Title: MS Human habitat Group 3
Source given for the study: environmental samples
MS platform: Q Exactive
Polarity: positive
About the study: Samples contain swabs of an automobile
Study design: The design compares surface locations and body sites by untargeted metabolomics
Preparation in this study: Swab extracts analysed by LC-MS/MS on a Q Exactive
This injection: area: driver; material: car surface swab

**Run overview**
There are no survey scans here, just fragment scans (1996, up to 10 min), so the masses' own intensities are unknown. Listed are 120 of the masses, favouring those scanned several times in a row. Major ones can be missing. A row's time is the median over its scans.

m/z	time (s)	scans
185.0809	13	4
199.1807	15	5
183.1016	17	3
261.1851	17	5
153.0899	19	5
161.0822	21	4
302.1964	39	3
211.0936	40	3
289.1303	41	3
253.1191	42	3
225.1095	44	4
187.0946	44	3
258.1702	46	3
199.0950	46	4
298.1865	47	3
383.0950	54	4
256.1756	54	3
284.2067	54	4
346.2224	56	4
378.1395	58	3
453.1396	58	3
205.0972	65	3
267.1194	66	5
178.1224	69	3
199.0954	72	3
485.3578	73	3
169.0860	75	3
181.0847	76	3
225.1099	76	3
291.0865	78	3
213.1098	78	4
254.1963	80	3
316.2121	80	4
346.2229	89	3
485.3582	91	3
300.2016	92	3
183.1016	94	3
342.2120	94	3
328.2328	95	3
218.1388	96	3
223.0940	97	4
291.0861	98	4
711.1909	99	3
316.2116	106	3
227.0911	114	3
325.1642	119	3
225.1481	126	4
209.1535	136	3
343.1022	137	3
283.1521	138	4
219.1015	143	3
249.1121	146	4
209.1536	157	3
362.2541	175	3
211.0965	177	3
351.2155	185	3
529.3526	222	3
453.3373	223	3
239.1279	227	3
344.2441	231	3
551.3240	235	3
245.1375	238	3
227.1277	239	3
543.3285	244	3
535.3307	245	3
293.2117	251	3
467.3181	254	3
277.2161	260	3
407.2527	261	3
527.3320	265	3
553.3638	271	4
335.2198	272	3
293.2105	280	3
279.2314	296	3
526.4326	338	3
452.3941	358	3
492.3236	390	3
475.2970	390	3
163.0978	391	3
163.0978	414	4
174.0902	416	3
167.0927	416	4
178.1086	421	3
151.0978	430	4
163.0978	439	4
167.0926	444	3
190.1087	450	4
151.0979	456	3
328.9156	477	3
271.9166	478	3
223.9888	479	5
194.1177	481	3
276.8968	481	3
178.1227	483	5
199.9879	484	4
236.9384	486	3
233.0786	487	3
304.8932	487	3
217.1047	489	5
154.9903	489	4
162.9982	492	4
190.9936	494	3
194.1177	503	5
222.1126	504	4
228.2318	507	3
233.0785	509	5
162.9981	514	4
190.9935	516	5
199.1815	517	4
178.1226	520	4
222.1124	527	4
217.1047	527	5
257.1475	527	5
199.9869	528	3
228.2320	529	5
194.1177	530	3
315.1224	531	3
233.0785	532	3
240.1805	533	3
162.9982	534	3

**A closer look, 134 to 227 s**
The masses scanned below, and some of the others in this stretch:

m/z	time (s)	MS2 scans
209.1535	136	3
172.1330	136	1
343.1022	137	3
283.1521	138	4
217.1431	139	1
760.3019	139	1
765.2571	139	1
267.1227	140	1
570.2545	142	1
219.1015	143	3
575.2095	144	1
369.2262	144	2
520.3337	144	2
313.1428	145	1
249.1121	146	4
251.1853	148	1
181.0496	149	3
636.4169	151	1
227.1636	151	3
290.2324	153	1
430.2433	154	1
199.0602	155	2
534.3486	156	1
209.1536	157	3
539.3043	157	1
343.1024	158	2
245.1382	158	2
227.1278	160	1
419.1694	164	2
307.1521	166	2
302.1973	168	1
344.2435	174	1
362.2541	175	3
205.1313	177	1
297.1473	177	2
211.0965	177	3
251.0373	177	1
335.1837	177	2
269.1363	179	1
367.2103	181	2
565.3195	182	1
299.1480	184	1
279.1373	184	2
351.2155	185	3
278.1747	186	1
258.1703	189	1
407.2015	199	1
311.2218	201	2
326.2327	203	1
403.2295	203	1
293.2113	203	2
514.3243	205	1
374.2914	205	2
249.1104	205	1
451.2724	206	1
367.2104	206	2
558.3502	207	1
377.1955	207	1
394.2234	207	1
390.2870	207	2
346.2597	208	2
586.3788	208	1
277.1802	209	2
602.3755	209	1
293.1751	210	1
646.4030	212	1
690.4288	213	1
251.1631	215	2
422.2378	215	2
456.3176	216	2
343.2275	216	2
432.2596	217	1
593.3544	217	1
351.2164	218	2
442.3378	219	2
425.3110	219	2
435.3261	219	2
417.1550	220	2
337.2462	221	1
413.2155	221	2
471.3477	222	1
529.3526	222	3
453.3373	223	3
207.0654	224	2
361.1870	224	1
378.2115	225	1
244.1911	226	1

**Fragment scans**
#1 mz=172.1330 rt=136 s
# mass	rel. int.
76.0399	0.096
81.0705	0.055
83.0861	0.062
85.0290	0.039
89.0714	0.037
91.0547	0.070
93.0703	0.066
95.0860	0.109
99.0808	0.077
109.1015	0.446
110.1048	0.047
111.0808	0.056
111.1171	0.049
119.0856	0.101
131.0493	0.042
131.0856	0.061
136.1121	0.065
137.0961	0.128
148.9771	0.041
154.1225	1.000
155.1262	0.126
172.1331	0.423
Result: The ion is C9H18NO2+.
Fragment ions: 76.0399 C2H6NO2+ (loss of C7H12) | 81.0705 C6H9+ (loss of C3H9NO2) | 83.0861 C6H11+ (loss of C3H7NO2) | 91.0547 C7H7+ | 93.0703 C7H9+ | 95.0860 C7H11+ (loss of C2H7NO2) | 99.0808 C6H11O+ (loss of C3H7NO) | 109.1015 C8H13+ (loss of CH5NO2) | 111.0808 C7H11O+ (loss of C2H7NO) | 111.1171 C8H15+ (loss of CH3NO2) | 119.0856 C9H11+ (loss of 2 H2O + NH3) | 136.1121 C9H14N+ (loss of 2 H2O) | 137.0961 C9H13O+ (loss of H2O + NH3) | 154.1225 C9H16NO+ (loss of H2O) | 172.1331 C9H18NO2+ precursor

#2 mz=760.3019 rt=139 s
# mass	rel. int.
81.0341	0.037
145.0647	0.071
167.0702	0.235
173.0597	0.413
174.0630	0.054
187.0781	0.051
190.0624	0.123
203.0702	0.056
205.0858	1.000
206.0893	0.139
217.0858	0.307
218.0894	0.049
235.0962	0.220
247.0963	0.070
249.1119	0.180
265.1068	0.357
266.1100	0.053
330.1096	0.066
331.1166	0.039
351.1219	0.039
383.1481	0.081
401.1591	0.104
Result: C34H46O18, seen as [M+NH4]+. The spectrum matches Eleutheroside E, COc1cc(C2OCC3C(c4cc(OC)c(OC5OC(CO)C(O)C(O)C5O)c(OC)c4)OCC23)cc(OC)c1OC1OC(CO)C(O)C(O)C1O (MSI level 2). Stereochemistry is not determined. Belongs to Lignans, neolignans and related compounds > Lignan glycosides.
Fragment ions: 81.0341 C5H5O+ | 145.0647 C10H9O+ | 167.0702 C9H11O3+ | 173.0597 C11H9O2+ | 190.0624 C11H10O3+• | 203.0702 C12H11O3+ | 205.0858 C12H13O3+ | 217.0858 C13H13O3+ | 235.0962 C13H15O4+ | 247.0963 C14H15O4+ | 265.1068 C14H17O5+ | 331.1166 C18H19O6+ | 351.1219 C21H19O5+ | 383.1481 C22H23O6+ | 401.1591 C22H25O7+

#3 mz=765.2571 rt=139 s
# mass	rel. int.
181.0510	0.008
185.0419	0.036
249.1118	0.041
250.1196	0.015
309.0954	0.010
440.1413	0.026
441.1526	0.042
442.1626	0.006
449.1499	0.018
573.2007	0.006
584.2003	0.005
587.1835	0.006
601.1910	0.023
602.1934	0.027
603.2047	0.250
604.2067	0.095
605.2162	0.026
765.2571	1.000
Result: Appears at about the same time as scan 2, and the two masses fit one molecule, C34H46O18, as [M+NH4]+ there and [M+Na]+ here. [M+Na]+ of Eleutheroside E (C34H46O18); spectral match. C1(O)C(Oc2c(OC)cc(C3OCC4C(c5cc(OC)c(OC6OC(CO)C(O)C(O)C6O)c(OC)c5)OCC34)cc2OC)OC(CO)C(O)C1O Stereochemistry is not determined. (Lignan glycosides).
Fragment ions: 185.0419 C6H10NaO5+ | 441.1526 C22H26NaO8+ | 601.1910 C28H34NaO13+ | 603.2047 C28H36NaO13+ | 765.2571 C34H46NaO18+ precursor

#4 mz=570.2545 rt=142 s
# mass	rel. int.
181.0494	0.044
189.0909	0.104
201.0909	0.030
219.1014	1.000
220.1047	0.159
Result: Tentatively 5'-Methoxyisolariciresinol 3alpha-O-beta-glucopyranoside, COc1cc2c(cc1O)C(c1cc(OC)c(O)c(OC)c1)C(COC1OC(CO)C(O)C(O)C1O)C(CO)C2 or a related isomer (C27H36O12, [M+NH4]+). Likely class: Lignan glycosides.
Fragment ions: 181.0494 C9H9O4+ | 189.0909 C12H13O2+ | 219.1014 C13H15O3+
Ranked candidates for C27H36O12 [M+NH4]+: 18% 5'-Methoxyisolariciresinol 3alpha-O-beta-glucopyranoside, COc1cc2c(cc1O)C(c1cc(OC)c(O)c(OC)c1)C(COC1OC(CO)C(O)C(O)C1O)C(CO)C2 | 13% Lyoniside, COc1cc(C2c3c(cc(OC)c(O)c3OC)CC(CO)C2COC2OCC(O)C(O)C2O)cc(OC)c1O | 69% none of these

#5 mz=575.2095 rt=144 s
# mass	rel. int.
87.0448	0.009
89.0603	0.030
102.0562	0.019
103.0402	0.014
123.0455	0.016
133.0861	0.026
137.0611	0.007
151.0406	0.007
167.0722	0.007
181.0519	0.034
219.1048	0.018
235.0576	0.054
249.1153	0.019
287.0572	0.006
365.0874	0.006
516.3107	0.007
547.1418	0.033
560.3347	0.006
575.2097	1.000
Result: Comes out with scan 4, and together they fit one molecule, C27H36O12, as [M+NH4]+ there and [M+Na]+ here. That would make the ion C27H36NaO12+.

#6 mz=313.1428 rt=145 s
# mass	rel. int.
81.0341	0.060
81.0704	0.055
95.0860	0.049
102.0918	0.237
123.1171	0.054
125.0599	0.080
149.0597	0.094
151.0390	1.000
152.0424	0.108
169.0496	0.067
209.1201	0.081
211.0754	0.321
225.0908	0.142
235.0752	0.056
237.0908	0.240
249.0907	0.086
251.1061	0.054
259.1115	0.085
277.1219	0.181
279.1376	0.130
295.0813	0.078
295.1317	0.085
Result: The ion is C19H21O4+.
Fragment ions: 81.0341 C5H5O+ | 81.0704 C6H9+ | 95.0860 C7H11+ | 123.1171 C9H15+ | 125.0599 C7H9O2+ | 149.0597 C9H9O2+ | 151.0390 C8H7O3+ | 169.0496 C8H9O4+ | 211.0754 C14H11O2+ | 225.0908 C15H13O2+ (loss of C4H8O2) | 235.0752 C16H11O2+ | 237.0908 C16H13O2+ (loss of C3H8O2) | 249.0907 C17H13O2+ | 251.1061 C17H15O2+ (loss of C2H6O2) | 259.1115 C19H15O+ (loss of 3 H2O) | 277.1219 C19H17O2+ (loss of 2 H2O) | 295.1317 C19H19O3+ (loss of H2O)

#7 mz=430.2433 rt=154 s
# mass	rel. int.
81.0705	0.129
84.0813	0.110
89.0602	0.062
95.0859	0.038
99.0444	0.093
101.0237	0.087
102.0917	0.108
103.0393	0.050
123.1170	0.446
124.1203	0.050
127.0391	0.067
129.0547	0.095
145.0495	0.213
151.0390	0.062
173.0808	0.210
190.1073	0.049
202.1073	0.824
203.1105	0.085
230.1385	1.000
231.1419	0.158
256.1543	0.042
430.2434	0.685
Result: C21H36NO8+; most likely C21H35NO8 as [M+H]+. No structure assigned.
Fragment ions: 81.0705 C6H9+ | 84.0813 C5H10N+ | 89.0602 C4H9O2+ | 99.0444 C5H7O2+ | 101.0237 C4H5O3+ | 102.0917 C5H12NO+ | 103.0393 C4H7O3+ | 123.1170 C9H15+ | 127.0391 C6H7O3+ | 129.0547 C6H9O3+ | 145.0495 C6H9O4+ | 151.0390 C8H7O3+ | 173.0808 C8H13O4+ | 190.1073 C8H16NO4+ | 202.1073 C9H16NO4+ | 230.1385 C11H20NO4+ | 256.1543 C13H22NO4+ | 430.2434 C21H36NO8+ precursor
Ranked candidates for C21H35NO8 [M+H]+: 20% CCOC(=O)CCC(=O)OCCN1C(C)(C)CC(OC(=O)CCC(=O)O)CC1(C)C (in silico) | 80% none of these

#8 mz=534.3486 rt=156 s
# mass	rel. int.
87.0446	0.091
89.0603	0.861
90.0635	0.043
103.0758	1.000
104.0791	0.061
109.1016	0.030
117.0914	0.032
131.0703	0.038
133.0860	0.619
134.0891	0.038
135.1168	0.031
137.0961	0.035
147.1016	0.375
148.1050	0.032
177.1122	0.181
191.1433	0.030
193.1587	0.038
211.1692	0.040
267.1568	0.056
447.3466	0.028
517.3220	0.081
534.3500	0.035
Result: C23H52NO12+; most likely C23H48O12 as [M+NH4]+. No structure assigned. Likely class: Organooxygen compounds.
Fragment ions: 87.0446 C4H7O2+ | 89.0603 C4H9O2+ | 103.0758 C5H11O2+ | 147.1016 C7H15O3+ | 177.1122 C8H17O4+ | 517.3220 C23H49O12+ (loss of NH3) | 534.3500 C23H52NO12+ precursor
Ranked candidates for C23H48O12 [M+NH4]+: 47% COCCOCCOCCOCCOCCOCCOCCOCCOCCOCCOCCO | 53% none of these

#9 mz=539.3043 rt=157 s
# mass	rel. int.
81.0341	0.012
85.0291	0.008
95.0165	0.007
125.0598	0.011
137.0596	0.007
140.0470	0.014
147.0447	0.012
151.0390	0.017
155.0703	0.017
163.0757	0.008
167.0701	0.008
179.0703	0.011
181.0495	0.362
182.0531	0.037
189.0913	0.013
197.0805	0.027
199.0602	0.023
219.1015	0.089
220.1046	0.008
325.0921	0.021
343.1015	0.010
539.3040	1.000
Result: Appears at about the same time as scan 8, and the two masses fit one molecule, C23H48O12, as [M+NH4]+ there and [M+Na]+ here. Tentatively COCCOCCOCCOCCOCCOCCOCCOCCOCCOCCOCCO (C23H48O12, [M+Na]+). Likely class: Organooxygen compounds. Another ion of the same compound would help confirm this.
Fragment ions: 151.0390 C8H7O3+ | 155.0703 C8H11O3+ | 181.0495 C9H9O4+ | 197.0805 C10H13O4+ | 199.0602 C9H11O5+ | 219.1015 C13H15O3+ | 539.3040 C23H48NaO12+ precursor

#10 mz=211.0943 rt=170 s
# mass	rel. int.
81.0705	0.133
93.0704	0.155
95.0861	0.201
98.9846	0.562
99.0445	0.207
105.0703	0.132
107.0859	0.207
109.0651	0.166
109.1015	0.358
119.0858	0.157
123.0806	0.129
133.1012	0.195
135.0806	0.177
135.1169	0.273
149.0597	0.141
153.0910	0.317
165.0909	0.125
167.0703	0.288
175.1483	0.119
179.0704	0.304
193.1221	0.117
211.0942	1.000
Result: C9H16NaO4+; most likely C9H16O4 as [M+Na]+. No structure assigned. Likely class: Fatty Acyls. Another ion of the same compound would help confirm this.
Fragment ions: 81.0705 C6H9+ | 93.0704 C7H9+ | 95.0861 C7H11+ | 99.0445 C5H7O2+ | 105.0703 C8H9+ | 107.0859 C8H11+ | 109.0651 C7H9O+ | 109.1015 C8H13+ | 119.0858 C9H11+ | 123.0806 C8H11O+ | 135.0806 C9H11O+ | 153.0910 C9H13O2+ | 211.0942 C9H16NaO4+ precursor

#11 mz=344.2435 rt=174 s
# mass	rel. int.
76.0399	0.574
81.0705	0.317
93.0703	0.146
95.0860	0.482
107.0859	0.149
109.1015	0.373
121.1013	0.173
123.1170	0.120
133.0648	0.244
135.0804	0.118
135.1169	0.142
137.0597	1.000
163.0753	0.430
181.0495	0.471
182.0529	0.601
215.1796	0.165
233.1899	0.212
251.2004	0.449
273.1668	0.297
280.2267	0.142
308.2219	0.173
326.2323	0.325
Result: C18H34NO5+; most likely C18H33NO5 as [M+H]+. No structure assigned. Likely class: Carboxylic acids and derivatives.
Fragment ions: 76.0399 C2H6NO2+ | 81.0705 C6H9+ | 93.0703 C7H9+ | 95.0860 C7H11+ | 107.0859 C8H11+ | 109.1015 C8H13+ | 121.1013 C9H13+ | 123.1170 C9H15+ | 133.0648 C9H9O+ | 135.0804 C9H11O+ | 135.1169 C10H15+ | 137.0597 C8H9O2+ | 163.0753 C10H11O2+ | 181.0495 C9H9O4+ | 215.1796 C16H23+ | 233.1899 C16H25O+ | 251.2004 C16H27O2+ (loss of C2H7NO3) | 280.2267 C17H30NO2+ (loss of CH2O2 + H2O) | 308.2219 C18H30NO3+ (loss of 2 H2O) | 326.2323 C18H32NO4+ (loss of H2O)
Ranked candidates for C18H33NO5 [M+H]+: 13% O=C(O)CNC(=O)CCCCCCCCC(=O)CCCCCCO (in silico) | 87% none of these

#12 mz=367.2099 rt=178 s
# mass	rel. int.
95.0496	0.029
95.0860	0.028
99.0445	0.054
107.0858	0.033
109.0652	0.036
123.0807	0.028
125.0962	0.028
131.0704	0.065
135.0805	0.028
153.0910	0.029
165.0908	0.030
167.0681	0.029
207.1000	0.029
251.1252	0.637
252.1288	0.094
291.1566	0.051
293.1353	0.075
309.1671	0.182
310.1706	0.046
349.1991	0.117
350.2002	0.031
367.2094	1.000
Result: The ion is C18H32NaO6+. Another ion of the same compound would help confirm this.
Fragment ions: 95.0496 C6H7O+ | 95.0860 C7H11+ | 99.0445 C5H7O2+ | 107.0858 C8H11+ | 109.0652 C7H9O+ | 123.0807 C8H11O+ | 131.0704 C6H11O3+ | 135.0805 C9H11O+ | 153.0910 C9H13O2+ | 165.0908 C10H13O2+ | 167.0681 C7H12NaO3+ | 207.1000 C10H16NaO3+ | 251.1252 C12H20NaO4+ | 291.1566 C15H24NaO4+ (loss of C3H8O2) | 293.1353 C14H22NaO5+ (loss of C4H10O) | 309.1671 C15H26NaO5+ (loss of C3H6O) | 349.1991 C18H30NaO5+ (loss of H2O) | 367.2094 C18H32NaO6+ precursor

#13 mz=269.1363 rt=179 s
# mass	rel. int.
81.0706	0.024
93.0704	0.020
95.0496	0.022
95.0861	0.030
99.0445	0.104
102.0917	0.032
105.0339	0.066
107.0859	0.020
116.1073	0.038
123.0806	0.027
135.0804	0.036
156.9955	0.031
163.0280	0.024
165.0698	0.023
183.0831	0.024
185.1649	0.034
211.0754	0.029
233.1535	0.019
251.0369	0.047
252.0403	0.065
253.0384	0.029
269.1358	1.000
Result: C12H22NaO5+; most likely C12H22O5 as [M+Na]+. No structure assigned. Another ion of the same compound would help confirm this.
Fragment ions: 81.0706 C6H9+ | 93.0704 C7H9+ | 95.0496 C6H7O+ | 95.0861 C7H11+ | 99.0445 C5H7O2+ | 105.0339 C7H5O+ | 107.0859 C8H11+ | 123.0806 C8H11O+ | 135.0804 C9H11O+ | 269.1358 C12H22NaO5+ precursor

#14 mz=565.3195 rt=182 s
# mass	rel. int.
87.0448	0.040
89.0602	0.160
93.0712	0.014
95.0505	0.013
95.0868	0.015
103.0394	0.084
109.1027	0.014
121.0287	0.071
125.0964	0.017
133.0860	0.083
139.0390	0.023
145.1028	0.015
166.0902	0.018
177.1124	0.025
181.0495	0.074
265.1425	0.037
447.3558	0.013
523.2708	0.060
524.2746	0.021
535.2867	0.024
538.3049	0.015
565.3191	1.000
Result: Fragments with one fitting formula: 103.0394 C4H7O3+, 89.0602 C4H9O2+, 87.0448 C4H7O2+.

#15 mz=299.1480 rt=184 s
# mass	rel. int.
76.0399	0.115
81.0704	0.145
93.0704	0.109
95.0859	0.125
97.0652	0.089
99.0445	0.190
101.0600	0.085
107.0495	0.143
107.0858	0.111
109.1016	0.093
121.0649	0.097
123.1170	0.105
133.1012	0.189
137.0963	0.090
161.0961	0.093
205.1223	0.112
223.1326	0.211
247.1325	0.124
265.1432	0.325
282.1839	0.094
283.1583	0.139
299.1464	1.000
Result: Mass differences fit C6H10O5 to 137.0963, C6H8O6 to 123.1170. Fragments with one fitting formula: 123.1170 C9H15+, 109.1016 C8H13+, 107.0858 C8H11+, 107.0495 C7H7O+, 101.0600 C5H9O2+, 99.0445 C5H7O2+, 97.0652 C6H9O+, 95.0859 C7H11+, 93.0704 C7H9+, 81.0704 C6H9+, 76.0399 C2H6NO2+.

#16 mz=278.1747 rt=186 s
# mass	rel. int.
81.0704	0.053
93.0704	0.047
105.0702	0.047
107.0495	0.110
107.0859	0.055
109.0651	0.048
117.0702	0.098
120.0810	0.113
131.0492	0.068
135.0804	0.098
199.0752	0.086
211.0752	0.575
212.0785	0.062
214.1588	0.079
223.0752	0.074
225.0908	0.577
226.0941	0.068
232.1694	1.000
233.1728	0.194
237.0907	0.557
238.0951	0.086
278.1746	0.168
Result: C16H24NO3+; most likely C16H23NO3 as [M+H]+. No structure assigned. Much of the strong signal is not assigned to this ion.

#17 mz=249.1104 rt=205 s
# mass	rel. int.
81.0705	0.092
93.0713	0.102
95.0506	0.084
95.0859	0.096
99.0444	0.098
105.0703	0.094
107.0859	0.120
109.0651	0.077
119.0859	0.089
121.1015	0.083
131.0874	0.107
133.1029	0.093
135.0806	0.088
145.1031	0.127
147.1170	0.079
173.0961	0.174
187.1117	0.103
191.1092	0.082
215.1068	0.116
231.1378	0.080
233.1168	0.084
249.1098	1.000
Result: C12H18NaO4+; most likely C12H18O4 as [M+Na]+. No structure assigned. Another ion of the same compound would help confirm this.
Fragment ions: 81.0705 C6H9+ | 95.0859 C7H11+ | 99.0444 C5H7O2+ | 105.0703 C8H9+ | 107.0859 C8H11+ | 109.0651 C7H9O+ | 119.0859 C9H11+ | 121.1015 C9H13+ | 135.0806 C9H11O+ | 147.1170 C11H15+ | 173.0961 C12H13O+ | 249.1098 C12H18NaO4+ precursor

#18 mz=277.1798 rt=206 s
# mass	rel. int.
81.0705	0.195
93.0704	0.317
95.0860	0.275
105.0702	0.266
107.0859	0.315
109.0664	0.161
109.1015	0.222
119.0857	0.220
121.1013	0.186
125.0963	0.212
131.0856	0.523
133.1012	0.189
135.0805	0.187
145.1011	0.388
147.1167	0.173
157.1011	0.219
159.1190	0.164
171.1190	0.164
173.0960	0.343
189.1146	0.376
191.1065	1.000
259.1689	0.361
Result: Level 3: related to the [M+H-2H2O]+ ion of Dihydroartemisinin, CC1CCC2C(C)C(O)OC3OC4(C)CCC1C32OO4, with +C2H4 (+28.0313 Da). That gives C17H25O3+. The scaffold is a hypothesis.
Fragment ions: 81.0705 C6H9+ | 93.0704 C7H9+ | 95.0860 C7H11+ | 105.0702 C8H9+ | 107.0859 C8H11+ | 109.1015 C8H13+ | 119.0857 C9H11+ | 121.1013 C9H13+ | 131.0856 C10H11+ | 135.0805 C9H11O+ | 145.1011 C11H13+ | 147.1167 C11H15+ | 157.1011 C12H13+ | 173.0960 C12H13O+ | 191.1065 C12H15O2+ (loss of C5H10O) | 259.1689 C17H23O2+ (loss of H2O)

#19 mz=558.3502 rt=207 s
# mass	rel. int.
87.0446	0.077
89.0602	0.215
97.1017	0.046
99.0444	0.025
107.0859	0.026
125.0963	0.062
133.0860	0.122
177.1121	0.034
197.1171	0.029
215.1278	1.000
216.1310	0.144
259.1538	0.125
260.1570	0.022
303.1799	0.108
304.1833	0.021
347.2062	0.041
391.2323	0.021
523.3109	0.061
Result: C25H52NO12+; most likely C25H48O12 as [M+NH4]+. No structure assigned.
Fragment ions: 87.0446 C4H7O2+ | 89.0602 C4H9O2+ | 97.1017 C7H13+ | 215.1278 C11H19O4+ | 259.1538 C13H23O5+ | 303.1799 C15H27O6+ | 523.3109 C25H47O11+ (loss of H2O + NH3)
Ranked candidates for C25H48O12 [M+NH4]+: 13% O=C(O)CCCCCCCC(=O)OCCOCCOCCOCCOCCOCCOCCOCCO (in silico) | 9% O=C(CCCCCCCC(=O)OCCOCCOCCOCCO)OCCOCCOCCOCCO (in silico) | 78% none of these

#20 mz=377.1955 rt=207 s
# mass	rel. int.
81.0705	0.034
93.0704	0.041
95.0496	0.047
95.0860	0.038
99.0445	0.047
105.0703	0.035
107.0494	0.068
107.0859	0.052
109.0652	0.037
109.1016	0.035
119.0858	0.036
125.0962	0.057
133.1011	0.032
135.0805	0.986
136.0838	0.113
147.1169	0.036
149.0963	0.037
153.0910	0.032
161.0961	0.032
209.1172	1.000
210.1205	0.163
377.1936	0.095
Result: Tentatively Bisphenol A bis(2,3-dihydroxypropyl) ether, CC(C)(c1ccc(OCC(O)CO)cc1)c1ccc(OCC(O)CO)cc1 (C21H28O6, [M+H]+). Likely class: Benzene and substituted derivatives.
Fragment ions: 93.0704 C7H9+ | 95.0496 C6H7O+ | 99.0445 C5H7O2+ | 107.0494 C7H7O+ | 107.0859 C8H11+ | 135.0805 C9H11O+ | 209.1172 C12H17O3+ | 377.1936 C21H29O6+ precursor
Ranked candidates for C21H28O6 [M+H]+: 53% Bisphenol A bis(2,3-dihydroxypropyl) ether, CC(C)(c1ccc(OCC(O)CO)cc1)c1ccc(OCC(O)CO)cc1 | 4% CC(C)(c1ccccc1OCC(O)CO)c1ccccc1OCC(O)CO | 43% none of these

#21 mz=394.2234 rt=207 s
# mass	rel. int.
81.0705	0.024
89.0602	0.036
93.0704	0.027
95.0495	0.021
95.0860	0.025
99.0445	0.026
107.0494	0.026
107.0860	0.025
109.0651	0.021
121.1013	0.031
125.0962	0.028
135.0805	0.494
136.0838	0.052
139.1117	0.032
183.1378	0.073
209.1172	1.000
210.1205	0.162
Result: Comes out with scan 20, and together they fit one molecule, C21H28O6, as [M+H]+ there and [M+NH4]+ here. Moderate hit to Bisphenol A bis(2,3-dihydroxypropyl) ether, OC(CO)COc1ccc(C(C)(C)c2ccc(OCC(O)CO)cc2)cc1; C21H28O6 as [M+NH4]+. The formula is firmer than the structure. Belongs to Benzenoids / Benzene and substituted derivatives.
Fragment ions: 95.0495 C6H7O+ | 107.0494 C7H7O+ | 135.0805 C9H11O+ | 209.1172 C12H17O3+

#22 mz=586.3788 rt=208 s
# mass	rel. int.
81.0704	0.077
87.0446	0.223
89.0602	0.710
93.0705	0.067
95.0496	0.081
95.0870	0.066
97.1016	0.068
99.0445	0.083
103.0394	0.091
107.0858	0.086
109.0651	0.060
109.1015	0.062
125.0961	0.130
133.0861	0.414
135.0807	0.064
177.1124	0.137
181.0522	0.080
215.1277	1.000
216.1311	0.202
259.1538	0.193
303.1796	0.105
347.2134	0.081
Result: C27H56NO12+; most likely C27H52O12 as [M+NH4]+. No structure assigned.
Fragment ions: 81.0704 C6H9+ | 87.0446 C4H7O2+ | 89.0602 C4H9O2+ | 93.0705 C7H9+ | 95.0496 C6H7O+ | 97.1016 C7H13+ | 99.0445 C5H7O2+ | 103.0394 C4H7O3+ | 107.0858 C8H11+ | 109.0651 C7H9O+ | 109.1015 C8H13+ | 135.0807 C9H11O+ | 177.1124 C8H17O4+ | 215.1277 C11H19O4+ | 259.1538 C13H23O5+ | 303.1796 C15H27O6+

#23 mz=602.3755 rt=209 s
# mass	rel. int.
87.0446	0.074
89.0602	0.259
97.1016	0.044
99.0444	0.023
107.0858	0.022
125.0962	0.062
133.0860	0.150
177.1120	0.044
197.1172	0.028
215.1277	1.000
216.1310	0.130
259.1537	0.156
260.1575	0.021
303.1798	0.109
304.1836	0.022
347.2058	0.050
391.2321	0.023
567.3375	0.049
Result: C27H56NO13+; most likely C27H52O13 as [M+NH4]+. No structure assigned.
Fragment ions: 87.0446 C4H7O2+ | 89.0602 C4H9O2+ | 97.1016 C7H13+ | 177.1120 C8H17O4+ | 215.1277 C11H19O4+ | 259.1537 C13H23O5+ | 303.1798 C15H27O6+ | 567.3375 C27H51O12+ (loss of H2O + NH3)
Ranked candidates for C27H52O13 [M+NH4]+: 15% O=C(O)CCCCCCCC(=O)OCCOCCOCCOCCOCCOCCOCCOCCOCCO (in silico) | 7% O=C(CCCCCCCC(=O)OCCOCCOCCOCCOCCO)OCCOCCOCCOCCO (in silico) | 78% none of these

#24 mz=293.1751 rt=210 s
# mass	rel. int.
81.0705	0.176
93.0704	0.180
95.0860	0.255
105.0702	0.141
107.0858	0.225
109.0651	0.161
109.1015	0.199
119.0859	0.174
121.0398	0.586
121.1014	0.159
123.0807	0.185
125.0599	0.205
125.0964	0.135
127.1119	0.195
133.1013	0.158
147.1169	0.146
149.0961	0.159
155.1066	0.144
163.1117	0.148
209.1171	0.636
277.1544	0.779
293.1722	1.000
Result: Mass differences fit C6H10O4 to 147.1169. Fragments with one fitting formula: 147.1169 C11H15+, 123.0807 C8H11O+, 121.1014 C9H13+, 119.0859 C9H11+, 109.1015 C8H13+, 109.0651 C7H9O+, 107.0858 C8H11+, 105.0702 C8H9+, 95.0860 C7H11+, 93.0704 C7H9+, 81.0705 C6H9+.

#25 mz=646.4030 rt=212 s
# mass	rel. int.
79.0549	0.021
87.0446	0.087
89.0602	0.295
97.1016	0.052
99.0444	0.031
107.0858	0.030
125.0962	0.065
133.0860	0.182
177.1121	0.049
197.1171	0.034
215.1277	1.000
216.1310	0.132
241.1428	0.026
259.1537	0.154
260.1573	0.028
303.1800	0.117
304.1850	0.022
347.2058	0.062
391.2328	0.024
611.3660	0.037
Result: C29H60NO14+; most likely C29H56O14 as [M+NH4]+. No structure assigned.
Fragment ions: 87.0446 C4H7O2+ | 89.0602 C4H9O2+ | 97.1016 C7H13+ | 177.1121 C8H17O4+ | 215.1277 C11H19O4+ | 259.1537 C13H23O5+ | 303.1800 C15H27O6+ | 347.2058 C17H31O7+
Ranked candidates for C29H56O14 [M+NH4]+: 16% O=C(O)CCCCCCCC(=O)OCCOCCOCCOCCOCCOCCOCCOCCOCCOCCO (in silico) | 84% none of these

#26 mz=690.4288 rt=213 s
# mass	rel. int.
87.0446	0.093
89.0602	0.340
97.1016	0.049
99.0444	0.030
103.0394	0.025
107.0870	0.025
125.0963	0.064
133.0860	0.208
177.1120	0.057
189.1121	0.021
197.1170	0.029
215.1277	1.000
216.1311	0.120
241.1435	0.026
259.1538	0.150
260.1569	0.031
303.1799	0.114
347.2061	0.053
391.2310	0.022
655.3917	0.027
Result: C31H64NO15+; most likely C31H60O15 as [M+NH4]+. No structure assigned.
Fragment ions: 87.0446 C4H7O2+ | 89.0602 C4H9O2+ | 97.1016 C7H13+ | 177.1120 C8H17O4+ | 215.1277 C11H19O4+ | 259.1538 C13H23O5+ | 303.1799 C15H27O6+ | 347.2061 C17H31O7+
Ranked candidates for C31H60O15 [M+NH4]+: 20% O=C(O)CCCCCCCC(=O)OCCOCCOCCOCCOCCOCCOCCOCCOCCOCCOCCO (in silico) | 80% none of these

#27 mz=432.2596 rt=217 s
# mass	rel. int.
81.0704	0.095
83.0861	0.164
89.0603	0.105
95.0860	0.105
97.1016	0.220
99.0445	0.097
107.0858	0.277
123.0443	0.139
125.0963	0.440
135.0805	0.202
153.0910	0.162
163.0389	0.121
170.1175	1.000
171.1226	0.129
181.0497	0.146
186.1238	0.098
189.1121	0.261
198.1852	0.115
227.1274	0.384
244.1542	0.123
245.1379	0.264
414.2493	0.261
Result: C21H38NO8+; most likely C21H37NO8 as [M+H]+. No structure assigned.
Fragment ions: 81.0704 C6H9+ | 83.0861 C6H11+ | 89.0603 C4H9O2+ | 95.0860 C7H11+ | 97.1016 C7H13+ | 99.0445 C5H7O2+ | 107.0858 C8H11+ | 123.0443 C7H7O2+ | 135.0805 C9H11O+ | 153.0910 C9H13O2+ | 163.0389 C9H7O3+ | 170.1175 C9H16NO2+ | 181.0497 C9H9O4+ | 189.1121 C9H17O4+ | 198.1852 C12H24NO+ | 227.1274 C12H19O4+ | 244.1542 C12H22NO4+ | 245.1379 C12H21O5+ | 414.2493 C21H36NO7+ (loss of H2O)

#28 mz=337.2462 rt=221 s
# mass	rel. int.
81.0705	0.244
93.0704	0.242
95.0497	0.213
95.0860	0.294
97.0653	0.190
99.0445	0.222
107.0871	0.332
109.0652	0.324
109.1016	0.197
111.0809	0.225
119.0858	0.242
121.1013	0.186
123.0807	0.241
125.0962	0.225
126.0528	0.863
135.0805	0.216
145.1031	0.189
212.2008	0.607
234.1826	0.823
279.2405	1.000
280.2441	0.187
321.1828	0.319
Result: Fragments with one fitting formula: 123.0807 C8H11O+, 121.1013 C9H13+, 119.0858 C9H11+, 111.0809 C7H11O+, 109.1016 C8H13+, 109.0652 C7H9O+, 99.0445 C5H7O2+, 97.0653 C6H9O+, 95.0860 C7H11+, 95.0497 C6H7O+, 93.0704 C7H9+, 81.0705 C6H9+.

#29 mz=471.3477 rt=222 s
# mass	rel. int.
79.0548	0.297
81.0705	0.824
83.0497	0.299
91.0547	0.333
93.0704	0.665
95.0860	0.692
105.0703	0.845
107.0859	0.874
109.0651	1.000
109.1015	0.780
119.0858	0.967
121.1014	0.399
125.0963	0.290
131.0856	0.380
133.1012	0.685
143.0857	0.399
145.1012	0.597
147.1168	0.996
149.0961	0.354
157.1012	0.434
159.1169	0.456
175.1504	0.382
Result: The ion is C30H47O4+.
Fragment ions: 79.0548 C6H7+ | 81.0705 C6H9+ | 83.0497 C5H7O+ | 91.0547 C7H7+ | 93.0704 C7H9+ | 95.0860 C7H11+ | 105.0703 C8H9+ | 107.0859 C8H11+ | 109.0651 C7H9O+ | 109.1015 C8H13+ | 119.0858 C9H11+ | 121.1014 C9H13+ | 131.0856 C10H11+ | 143.0857 C11H11+ | 145.1012 C11H13+ | 147.1168 C11H15+ | 149.0961 C10H13O+ | 157.1012 C12H13+ | 159.1169 C12H15+

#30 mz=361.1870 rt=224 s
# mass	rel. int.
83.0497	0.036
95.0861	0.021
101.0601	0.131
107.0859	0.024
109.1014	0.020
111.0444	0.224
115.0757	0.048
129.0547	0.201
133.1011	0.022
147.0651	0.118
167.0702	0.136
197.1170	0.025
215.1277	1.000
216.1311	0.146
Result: C17H29O8+; most likely C17H28O8 as [M+H]+. No structure assigned. Likely class: Carboxylic acids and derivatives.
Fragment ions: 101.0601 C5H9O2+ | 111.0444 C6H7O2+ | 115.0757 C6H11O2+ | 129.0547 C6H9O3+ | 147.0651 C6H11O4+ | 167.0702 C9H11O3+ | 215.1277 C11H19O4+
Ranked candidates for C17H28O8 [M+H]+: 46% CC(C)(COC(=O)CCCCC(=O)O)COC(=O)CCCCC(=O)O | 10% 6-[5-(5-carboxypentanoyloxy)pentoxy]-6-oxohexanoic acid, O=C(O)CCCCC(=O)OCCCCCOC(=O)CCCCC(=O)O | 9% 6-[3-(5-carboxypentanoyloxy)pentoxy]-6-oxohexanoic acid, CCC(CCOC(=O)CCCCC(=O)O)OC(=O)CCCCC(=O)O | 5% 6-[2-(5-carboxypentanoyloxy)pentoxy]-6-oxohexanoic acid, CCCC(COC(=O)CCCCC(=O)O)OC(=O)CCCCC(=O)O | 4% 6-[4-(5-carboxypentanoyloxy)pentoxy]-6-oxohexanoic acid, CC(CCCOC(=O)CCCCC(=O)O)OC(=O)CCCCC(=O)O | 26% none of these

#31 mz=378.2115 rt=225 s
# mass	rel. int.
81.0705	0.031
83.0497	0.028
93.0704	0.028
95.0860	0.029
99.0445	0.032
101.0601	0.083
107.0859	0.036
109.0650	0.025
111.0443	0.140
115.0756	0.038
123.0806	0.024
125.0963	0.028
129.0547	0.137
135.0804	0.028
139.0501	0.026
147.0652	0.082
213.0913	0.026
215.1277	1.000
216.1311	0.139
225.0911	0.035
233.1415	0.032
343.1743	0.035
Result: C17H32NO8+; most likely C17H28O8 as [M+NH4]+. No structure assigned. Likely class: Carboxylic acids and derivatives.
Fragment ions: 101.0601 C5H9O2+ | 111.0443 C6H7O2+ | 129.0547 C6H9O3+ | 147.0652 C6H11O4+ | 215.1277 C11H19O4+
Ranked candidates for C17H28O8 [M+NH4]+: 48% CC(C)(COC(=O)CCCCC(=O)O)COC(=O)CCCCC(=O)O | 11% 6-[5-(5-carboxypentanoyloxy)pentoxy]-6-oxohexanoic acid, O=C(O)CCCCC(=O)OCCCCCOC(=O)CCCCC(=O)O | 6% 6-[3-(5-carboxypentanoyloxy)pentoxy]-6-oxohexanoic acid, CCC(CCOC(=O)CCCCC(=O)O)OC(=O)CCCCC(=O)O | 5% 6-[4-(5-carboxypentanoyloxy)pentoxy]-6-oxohexanoic acid, CC(CCCOC(=O)CCCCC(=O)O)OC(=O)CCCCC(=O)O | 4% 6-[2-(5-carboxypentanoyloxy)pentoxy]-6-oxohexanoic acid, CCCC(COC(=O)CCCCC(=O)O)OC(=O)CCCCC(=O)O | 26% none of these

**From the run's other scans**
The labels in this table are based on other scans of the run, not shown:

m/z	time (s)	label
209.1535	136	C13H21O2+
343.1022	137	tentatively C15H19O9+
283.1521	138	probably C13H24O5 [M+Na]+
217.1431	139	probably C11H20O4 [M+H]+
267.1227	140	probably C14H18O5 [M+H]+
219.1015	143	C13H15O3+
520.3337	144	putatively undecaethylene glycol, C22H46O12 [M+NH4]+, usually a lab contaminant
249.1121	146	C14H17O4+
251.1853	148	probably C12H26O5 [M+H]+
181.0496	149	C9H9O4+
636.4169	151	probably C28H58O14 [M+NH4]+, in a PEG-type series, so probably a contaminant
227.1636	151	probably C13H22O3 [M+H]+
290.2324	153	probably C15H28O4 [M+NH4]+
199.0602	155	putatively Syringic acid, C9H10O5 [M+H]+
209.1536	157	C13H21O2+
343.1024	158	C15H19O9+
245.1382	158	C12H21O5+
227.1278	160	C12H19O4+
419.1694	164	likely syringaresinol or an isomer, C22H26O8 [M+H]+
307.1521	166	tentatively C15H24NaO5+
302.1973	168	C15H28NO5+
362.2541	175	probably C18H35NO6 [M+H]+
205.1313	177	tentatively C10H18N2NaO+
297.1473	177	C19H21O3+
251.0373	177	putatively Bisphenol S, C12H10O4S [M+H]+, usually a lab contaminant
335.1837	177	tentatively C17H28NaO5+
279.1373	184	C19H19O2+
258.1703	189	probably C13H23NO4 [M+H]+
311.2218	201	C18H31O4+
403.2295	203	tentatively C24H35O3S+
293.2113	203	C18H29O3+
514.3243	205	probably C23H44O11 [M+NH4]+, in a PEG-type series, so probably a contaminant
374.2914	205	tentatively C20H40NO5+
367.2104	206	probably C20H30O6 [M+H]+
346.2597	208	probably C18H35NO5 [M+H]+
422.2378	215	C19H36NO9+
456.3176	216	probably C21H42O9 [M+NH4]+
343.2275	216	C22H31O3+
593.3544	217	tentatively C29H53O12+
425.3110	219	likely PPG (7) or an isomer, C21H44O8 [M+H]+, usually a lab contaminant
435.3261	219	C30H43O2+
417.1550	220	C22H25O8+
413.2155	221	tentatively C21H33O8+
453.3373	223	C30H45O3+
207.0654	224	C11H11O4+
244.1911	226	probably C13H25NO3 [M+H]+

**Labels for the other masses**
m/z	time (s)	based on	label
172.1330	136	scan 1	C9H18NO2+
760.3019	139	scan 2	putatively Eleutheroside E or an isomer, C34H46O18 [M+NH4]+
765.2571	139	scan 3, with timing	probably [M+Na]+ of the molecule that gives 760.3019 (putatively Eleutheroside E or an isomer)
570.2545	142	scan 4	tentatively 5'-Methoxyisolariciresinol 3alpha-O-beta-glucopyranoside or an isomer, C27H36O12 [M+NH4]+
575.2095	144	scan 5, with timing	probably [M+Na]+ of the molecule that gives 570.2545 (C27H36O12)
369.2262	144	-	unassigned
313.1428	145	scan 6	C19H21O4+
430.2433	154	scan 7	probably C21H35NO8 [M+H]+
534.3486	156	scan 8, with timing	probably [M+NH4]+ of the molecule that gives 539.3043 (tentatively COCCOCCOCCOCCOCCOCCOCCOCCOCCOCCOCCO), usually a lab contaminant
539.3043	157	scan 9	tentatively COCCOCCOCCOCCOCCOCCOCCOCCOCCOCCOCCO, C23H48O12 [M+Na]+, usually a lab contaminant
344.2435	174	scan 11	probably C18H33NO5 [M+H]+
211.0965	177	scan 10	probably C9H16O4 [M+Na]+
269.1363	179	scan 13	probably C12H22O5 [M+Na]+
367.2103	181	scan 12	probably C18H32NaO6+
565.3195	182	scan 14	unassigned
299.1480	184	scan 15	unassigned
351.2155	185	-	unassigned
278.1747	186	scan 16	probably C16H23NO3 [M+H]+ (the spectrum may be mixed)
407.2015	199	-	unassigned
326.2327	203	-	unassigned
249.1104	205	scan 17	probably C12H18O4 [M+Na]+
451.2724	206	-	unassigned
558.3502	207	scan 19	probably C25H48O12 [M+NH4]+, in a PEG-type series, so probably a contaminant
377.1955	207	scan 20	tentatively Bisphenol A bis(2,3-dihydroxypropyl) ether, C21H28O6 [M+H]+, usually a lab contaminant
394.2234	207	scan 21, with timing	probably [M+NH4]+ of the molecule that gives 377.1955 (tentatively Bisphenol A bis(2,3-dihydroxypropyl) ether), usually a lab contaminant
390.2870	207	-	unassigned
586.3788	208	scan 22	probably C27H52O12 [M+NH4]+
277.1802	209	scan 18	C17H25O3+
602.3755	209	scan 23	probably C27H52O13 [M+NH4]+, in a PEG-type series, so probably a contaminant
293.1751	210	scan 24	unassigned
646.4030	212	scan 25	probably C29H56O14 [M+NH4]+, in a PEG-type series, so probably a contaminant
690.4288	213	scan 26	probably C31H60O15 [M+NH4]+, in a PEG-type series, so probably a contaminant
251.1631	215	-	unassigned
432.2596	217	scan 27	probably C21H37NO8 [M+H]+
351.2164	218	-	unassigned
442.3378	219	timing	probably [M+NH4]+ of the molecule that gives 425.3110 (likely PPG (7) or an isomer), usually a lab contaminant
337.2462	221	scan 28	unassigned
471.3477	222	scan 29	C30H47O4+
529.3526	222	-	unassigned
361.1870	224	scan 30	probably C17H28O8 [M+H]+
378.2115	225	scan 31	probably C17H28O8 [M+NH4]+

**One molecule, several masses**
- At 139 s, 2 masses probably come from one molecule, putatively Eleutheroside E or an isomer (C34H46O18): 760.3019 [M+NH4]+ and 765.2571 [M+Na]+.
- At 142 s, 2 masses probably come from one molecule, tentatively 5'-Methoxyisolariciresinol 3alpha-O-beta-glucopyranoside or an isomer (C27H36O12): 570.2545 [M+NH4]+ and 575.2095 [M+Na]+.
- At 157 s, 2 masses probably come from one molecule, tentatively COCCOCCOCCOCCOCCOCCOCCOCCOCCOCCOCCO (C23H48O12), usually a lab contaminant: 539.3043 [M+Na]+ and 534.3486 [M+NH4]+.
- At 207 s, 2 masses probably come from one molecule, tentatively Bisphenol A bis(2,3-dihydroxypropyl) ether (C21H28O6), usually a lab contaminant: 377.1955 [M+H]+ and 394.2234 [M+NH4]+.
- At 219 s, 2 masses probably come from one molecule, likely PPG (7) or an isomer (C21H44O8), usually a lab contaminant: 425.3110 [M+H]+ and 442.3378 [M+NH4]+.